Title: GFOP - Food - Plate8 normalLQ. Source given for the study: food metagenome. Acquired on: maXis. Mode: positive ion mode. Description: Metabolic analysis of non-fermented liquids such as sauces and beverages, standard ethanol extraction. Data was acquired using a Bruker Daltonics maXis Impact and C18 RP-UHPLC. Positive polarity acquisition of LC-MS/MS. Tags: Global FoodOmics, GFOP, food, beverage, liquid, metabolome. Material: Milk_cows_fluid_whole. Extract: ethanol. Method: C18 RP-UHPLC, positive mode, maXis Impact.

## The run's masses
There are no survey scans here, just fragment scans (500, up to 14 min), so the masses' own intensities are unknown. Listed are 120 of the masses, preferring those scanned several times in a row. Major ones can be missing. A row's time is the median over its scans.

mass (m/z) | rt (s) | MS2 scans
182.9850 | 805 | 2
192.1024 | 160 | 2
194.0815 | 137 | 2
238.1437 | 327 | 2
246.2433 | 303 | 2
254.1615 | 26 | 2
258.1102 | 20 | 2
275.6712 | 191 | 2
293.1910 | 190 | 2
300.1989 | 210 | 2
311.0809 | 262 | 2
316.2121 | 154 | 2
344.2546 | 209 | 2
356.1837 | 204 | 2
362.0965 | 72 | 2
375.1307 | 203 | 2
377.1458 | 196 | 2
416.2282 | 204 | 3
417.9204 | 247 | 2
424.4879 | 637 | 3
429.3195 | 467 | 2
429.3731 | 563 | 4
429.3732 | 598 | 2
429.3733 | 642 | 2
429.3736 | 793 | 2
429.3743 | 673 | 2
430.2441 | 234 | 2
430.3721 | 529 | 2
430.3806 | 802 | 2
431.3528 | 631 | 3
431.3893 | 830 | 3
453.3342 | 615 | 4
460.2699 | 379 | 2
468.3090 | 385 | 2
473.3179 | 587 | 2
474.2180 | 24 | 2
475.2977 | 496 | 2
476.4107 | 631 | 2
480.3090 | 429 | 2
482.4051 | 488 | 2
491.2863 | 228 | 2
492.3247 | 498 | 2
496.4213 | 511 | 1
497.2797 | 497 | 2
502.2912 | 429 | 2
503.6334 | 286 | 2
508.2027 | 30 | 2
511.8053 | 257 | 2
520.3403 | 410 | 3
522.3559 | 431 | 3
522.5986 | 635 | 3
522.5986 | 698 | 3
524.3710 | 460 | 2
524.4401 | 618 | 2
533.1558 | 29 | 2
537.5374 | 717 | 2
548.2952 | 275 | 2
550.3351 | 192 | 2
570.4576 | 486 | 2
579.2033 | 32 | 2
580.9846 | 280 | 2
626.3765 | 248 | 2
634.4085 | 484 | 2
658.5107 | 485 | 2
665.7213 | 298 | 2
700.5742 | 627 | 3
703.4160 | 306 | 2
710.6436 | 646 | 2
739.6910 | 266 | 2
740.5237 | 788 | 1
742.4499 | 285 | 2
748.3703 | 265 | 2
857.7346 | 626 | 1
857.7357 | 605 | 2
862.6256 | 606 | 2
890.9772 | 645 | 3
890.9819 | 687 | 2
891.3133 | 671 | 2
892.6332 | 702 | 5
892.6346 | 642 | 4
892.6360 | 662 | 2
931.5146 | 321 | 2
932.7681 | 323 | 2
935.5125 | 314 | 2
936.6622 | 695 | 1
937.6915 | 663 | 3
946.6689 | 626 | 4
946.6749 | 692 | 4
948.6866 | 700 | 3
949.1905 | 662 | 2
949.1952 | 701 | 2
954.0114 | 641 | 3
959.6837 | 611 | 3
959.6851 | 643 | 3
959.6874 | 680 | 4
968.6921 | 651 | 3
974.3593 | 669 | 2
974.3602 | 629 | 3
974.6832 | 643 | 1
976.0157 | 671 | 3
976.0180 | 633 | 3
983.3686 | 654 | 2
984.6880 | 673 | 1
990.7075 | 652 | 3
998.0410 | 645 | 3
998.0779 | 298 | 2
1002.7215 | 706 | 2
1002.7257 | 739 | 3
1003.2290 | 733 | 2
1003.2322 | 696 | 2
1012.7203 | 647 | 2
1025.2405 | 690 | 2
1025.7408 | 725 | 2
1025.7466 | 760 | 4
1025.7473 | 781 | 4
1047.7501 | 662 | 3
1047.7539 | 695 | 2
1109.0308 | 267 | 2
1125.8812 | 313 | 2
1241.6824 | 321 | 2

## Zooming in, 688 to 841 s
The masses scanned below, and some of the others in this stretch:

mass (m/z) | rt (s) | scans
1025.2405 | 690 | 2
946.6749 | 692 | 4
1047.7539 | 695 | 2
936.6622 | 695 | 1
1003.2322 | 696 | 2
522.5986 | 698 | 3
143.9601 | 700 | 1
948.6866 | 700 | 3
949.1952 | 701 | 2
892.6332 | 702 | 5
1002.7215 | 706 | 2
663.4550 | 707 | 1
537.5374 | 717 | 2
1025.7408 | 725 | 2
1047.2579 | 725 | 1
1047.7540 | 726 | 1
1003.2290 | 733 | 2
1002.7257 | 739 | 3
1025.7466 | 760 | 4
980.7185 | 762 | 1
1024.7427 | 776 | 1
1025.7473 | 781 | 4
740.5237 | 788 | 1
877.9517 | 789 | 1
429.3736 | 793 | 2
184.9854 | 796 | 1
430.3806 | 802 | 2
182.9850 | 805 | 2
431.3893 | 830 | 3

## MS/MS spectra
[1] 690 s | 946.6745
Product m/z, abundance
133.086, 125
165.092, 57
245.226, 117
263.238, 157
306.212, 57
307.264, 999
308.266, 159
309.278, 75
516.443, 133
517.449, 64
Low-mass fragments fit 165.092 C10H13O2+, 133.086 C6H13O3+.

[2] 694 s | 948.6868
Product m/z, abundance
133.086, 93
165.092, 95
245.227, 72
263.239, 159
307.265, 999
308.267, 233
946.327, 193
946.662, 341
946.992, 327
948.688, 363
Low-mass fragments fit 165.092 C10H13O2+, 133.086 C6H13O3+.

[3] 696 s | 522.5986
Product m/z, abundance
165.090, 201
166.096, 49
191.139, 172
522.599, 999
Tentative composition C36H76N+. This scan alone may not settle the call.

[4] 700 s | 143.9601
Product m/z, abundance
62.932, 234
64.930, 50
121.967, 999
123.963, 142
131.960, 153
Reads as inorganic or metal-containing ion.

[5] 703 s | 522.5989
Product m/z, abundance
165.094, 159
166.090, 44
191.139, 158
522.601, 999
Tentative composition C36H76N+. This scan alone may not settle the call.

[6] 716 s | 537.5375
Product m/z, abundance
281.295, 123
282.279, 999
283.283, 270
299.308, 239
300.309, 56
[M+H]+ of C34H68N2O2; a weak lead is N-[2-(hexadecanoylamino)ethyl]hexadecanamide, CCCCCCCCCCCCCCCC(=O)NCCNC(=O)CCCCCCCCCCCCCCC or something close to it. Class: Fatty Acyls.
Peak formulas, by exact mass: 281.295 = C18H37N2+; 282.279 = C18H36NO+

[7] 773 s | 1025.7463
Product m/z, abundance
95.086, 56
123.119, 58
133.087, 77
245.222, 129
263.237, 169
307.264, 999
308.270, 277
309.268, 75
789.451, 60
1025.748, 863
Low-mass fragments fit 133.087 C6H13O3+, 95.086 C7H11+.

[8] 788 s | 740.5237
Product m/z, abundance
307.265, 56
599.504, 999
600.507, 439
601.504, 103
PE 36:4, C41H74NO8P, [M+H]+; phosphatidylethanolamine by its class-specific fragments.
Peak formulas, by exact mass: 599.504 = C39H67O4+

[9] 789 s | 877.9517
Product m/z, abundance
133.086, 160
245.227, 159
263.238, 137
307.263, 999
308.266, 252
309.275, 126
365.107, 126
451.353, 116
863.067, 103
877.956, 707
Low-mass fragments fit 133.086 C6H13O3+. Possible markers: 133.086 (polyethylene glycol unit).

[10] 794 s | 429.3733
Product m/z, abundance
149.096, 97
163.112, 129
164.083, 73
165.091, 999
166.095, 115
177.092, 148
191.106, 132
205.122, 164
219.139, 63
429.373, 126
The ion is C29H49O2+. Class: Prenol lipids.
Peak formulas, by exact mass: 149.096 = C10H13O+; 163.112 = C11H15O+; 165.091 = C10H13O2+; 177.092 = C11H13O2+; 191.106 = C12H15O2+; 205.122 = C13H17O2+; 219.139 = C14H19O2+; 429.373 = C29H49O2+ precursor

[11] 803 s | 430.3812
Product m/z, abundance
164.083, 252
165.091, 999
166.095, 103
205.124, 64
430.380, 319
Tentative formulas, best first: C25H53NO2P+ 0.12.

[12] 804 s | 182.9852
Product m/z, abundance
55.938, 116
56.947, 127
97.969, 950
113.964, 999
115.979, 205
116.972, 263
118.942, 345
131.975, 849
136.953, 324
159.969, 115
Reads as inorganic or metal-containing ion.

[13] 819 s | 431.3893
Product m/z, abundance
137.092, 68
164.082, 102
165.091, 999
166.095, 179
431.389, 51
alpha-Tocopherol, Cc1c(C)c2c(c(C)c1O)CCC(C)(CCCC(C)CCCC(C)CCCC(C)C)O2 or a close isomer (C29H50O2, [M+H]+). Class: Prenol lipids.
Peak formulas, by exact mass: 165.091 = C10H13O2+; 431.389 = C29H51O2+ precursor

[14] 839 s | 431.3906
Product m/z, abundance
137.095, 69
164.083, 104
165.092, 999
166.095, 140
alpha-Tocopherol, Cc1c(C)c2c(c(C)c1O)CCC(C)(CCCC(C)CCCC(C)CCCC(C)C)O2 or a close isomer (C29H50O2, [M+H]+). Class: Prenol lipids.
Peak formulas, by exact mass: 164.083 = C10H12O2+•; 165.092 = C10H13O2+

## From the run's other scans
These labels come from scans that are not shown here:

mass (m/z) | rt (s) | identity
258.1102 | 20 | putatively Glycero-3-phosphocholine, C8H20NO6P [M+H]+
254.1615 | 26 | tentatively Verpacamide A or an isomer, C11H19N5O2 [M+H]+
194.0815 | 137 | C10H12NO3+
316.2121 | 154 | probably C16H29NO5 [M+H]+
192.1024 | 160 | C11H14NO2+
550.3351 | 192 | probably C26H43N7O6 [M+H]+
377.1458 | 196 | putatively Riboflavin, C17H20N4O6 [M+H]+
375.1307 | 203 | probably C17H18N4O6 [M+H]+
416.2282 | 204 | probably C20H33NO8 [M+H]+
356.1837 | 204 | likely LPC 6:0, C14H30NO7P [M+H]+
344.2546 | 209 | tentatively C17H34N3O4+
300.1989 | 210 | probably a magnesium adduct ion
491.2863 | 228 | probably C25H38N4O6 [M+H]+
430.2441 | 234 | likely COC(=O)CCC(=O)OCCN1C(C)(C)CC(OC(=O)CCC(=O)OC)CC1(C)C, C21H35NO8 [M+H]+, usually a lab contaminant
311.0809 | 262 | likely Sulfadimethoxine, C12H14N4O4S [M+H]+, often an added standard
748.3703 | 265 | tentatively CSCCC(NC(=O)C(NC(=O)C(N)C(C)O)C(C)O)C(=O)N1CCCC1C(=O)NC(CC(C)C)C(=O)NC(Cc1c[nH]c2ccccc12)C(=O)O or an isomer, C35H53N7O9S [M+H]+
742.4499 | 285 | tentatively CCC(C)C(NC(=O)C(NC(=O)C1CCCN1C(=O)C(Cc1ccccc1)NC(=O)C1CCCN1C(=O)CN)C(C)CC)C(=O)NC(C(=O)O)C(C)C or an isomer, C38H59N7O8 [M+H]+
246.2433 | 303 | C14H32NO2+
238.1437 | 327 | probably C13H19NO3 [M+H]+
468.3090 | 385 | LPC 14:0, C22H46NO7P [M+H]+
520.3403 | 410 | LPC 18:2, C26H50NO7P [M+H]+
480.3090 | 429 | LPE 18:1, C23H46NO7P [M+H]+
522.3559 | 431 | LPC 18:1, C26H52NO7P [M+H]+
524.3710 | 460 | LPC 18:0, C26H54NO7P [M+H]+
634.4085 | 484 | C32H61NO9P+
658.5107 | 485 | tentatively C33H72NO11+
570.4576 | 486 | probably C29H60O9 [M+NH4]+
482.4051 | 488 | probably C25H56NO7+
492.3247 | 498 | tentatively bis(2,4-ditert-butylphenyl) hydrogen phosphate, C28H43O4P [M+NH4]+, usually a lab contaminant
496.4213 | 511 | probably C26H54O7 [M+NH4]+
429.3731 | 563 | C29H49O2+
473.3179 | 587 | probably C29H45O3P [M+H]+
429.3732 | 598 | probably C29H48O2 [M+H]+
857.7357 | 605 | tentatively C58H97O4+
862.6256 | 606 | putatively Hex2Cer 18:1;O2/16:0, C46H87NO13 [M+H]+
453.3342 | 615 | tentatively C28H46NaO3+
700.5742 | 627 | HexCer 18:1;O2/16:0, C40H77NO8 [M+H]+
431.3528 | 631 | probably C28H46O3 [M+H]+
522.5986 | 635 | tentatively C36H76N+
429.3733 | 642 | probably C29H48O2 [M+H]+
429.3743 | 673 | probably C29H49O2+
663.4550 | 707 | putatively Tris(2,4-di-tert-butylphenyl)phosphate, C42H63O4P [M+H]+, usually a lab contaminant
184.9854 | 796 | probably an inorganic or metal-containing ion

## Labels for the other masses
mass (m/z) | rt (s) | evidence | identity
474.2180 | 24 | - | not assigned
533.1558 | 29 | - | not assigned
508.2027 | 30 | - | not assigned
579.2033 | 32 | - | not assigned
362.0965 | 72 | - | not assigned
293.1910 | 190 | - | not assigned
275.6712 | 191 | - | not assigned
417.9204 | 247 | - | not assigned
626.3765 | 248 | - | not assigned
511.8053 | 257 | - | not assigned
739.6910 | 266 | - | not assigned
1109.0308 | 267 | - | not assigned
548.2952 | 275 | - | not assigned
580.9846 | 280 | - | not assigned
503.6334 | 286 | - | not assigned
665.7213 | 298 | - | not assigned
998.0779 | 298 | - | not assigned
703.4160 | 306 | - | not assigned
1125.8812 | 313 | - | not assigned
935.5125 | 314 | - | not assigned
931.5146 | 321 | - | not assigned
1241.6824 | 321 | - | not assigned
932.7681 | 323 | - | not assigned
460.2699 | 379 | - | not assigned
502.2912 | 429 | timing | probably [M+Na]+ of the molecule that gives 480.3090 (LPE 18:1)
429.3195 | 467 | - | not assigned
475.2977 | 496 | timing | probably [M+H]+ of the molecule that gives 492.3247 (C28H43O4P), usually a lab contaminant
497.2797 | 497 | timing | probably [M+Na]+ of the molecule that gives 492.3247 (C28H43O4P), usually a lab contaminant
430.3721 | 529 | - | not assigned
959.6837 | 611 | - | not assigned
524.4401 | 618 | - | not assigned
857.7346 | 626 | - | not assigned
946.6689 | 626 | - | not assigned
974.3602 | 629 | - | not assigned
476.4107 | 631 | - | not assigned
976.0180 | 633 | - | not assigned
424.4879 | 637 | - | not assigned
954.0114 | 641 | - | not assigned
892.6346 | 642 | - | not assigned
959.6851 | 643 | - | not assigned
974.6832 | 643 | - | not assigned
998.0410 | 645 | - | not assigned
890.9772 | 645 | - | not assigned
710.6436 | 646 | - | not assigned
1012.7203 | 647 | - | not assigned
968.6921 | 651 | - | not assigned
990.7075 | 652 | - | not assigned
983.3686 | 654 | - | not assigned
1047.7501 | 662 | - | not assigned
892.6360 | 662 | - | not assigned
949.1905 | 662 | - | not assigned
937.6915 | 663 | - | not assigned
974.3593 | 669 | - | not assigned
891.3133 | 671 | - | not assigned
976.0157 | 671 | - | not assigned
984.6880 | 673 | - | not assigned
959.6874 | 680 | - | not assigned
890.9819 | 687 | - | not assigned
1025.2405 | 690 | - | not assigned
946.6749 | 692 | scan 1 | not assigned
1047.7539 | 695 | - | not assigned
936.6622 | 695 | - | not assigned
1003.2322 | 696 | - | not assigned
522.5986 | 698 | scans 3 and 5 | tentatively C36H76N+
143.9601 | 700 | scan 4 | probably an inorganic or metal-containing ion
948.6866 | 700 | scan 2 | not assigned
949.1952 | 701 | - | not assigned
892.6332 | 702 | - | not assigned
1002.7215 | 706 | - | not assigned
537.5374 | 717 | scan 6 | tentatively N-[2-(hexadecanoylamino)ethyl]hexadecanamide or an isomer, C34H68N2O2 [M+H]+, usually a lab contaminant
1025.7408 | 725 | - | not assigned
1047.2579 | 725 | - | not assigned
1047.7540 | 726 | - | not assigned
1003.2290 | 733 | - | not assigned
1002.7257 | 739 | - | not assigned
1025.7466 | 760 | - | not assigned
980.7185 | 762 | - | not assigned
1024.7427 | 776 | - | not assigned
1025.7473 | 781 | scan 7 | not assigned
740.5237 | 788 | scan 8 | PE 36:4, C41H74NO8P [M+H]+
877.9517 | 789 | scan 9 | not assigned
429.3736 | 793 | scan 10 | C29H49O2+
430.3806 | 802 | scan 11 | not assigned
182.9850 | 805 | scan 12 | probably an inorganic or metal-containing ion
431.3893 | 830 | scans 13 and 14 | alpha-Tocopherol or an isomer, C29H50O2 [M+H]+

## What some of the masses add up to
- At 429 s, 2 masses probably come from one molecule, LPE 18:1 (C23H46NO7P): 480.3090 [M+H]+ and 502.2912 [M+Na]+.
- At 498 s, 3 masses probably come from one molecule, tentatively bis(2,4-ditert-butylphenyl) hydrogen phosphate (C28H43O4P), usually a lab contaminant: 492.3247 [M+NH4]+, 475.2977 [M+H]+ and 497.2797 [M+Na]+.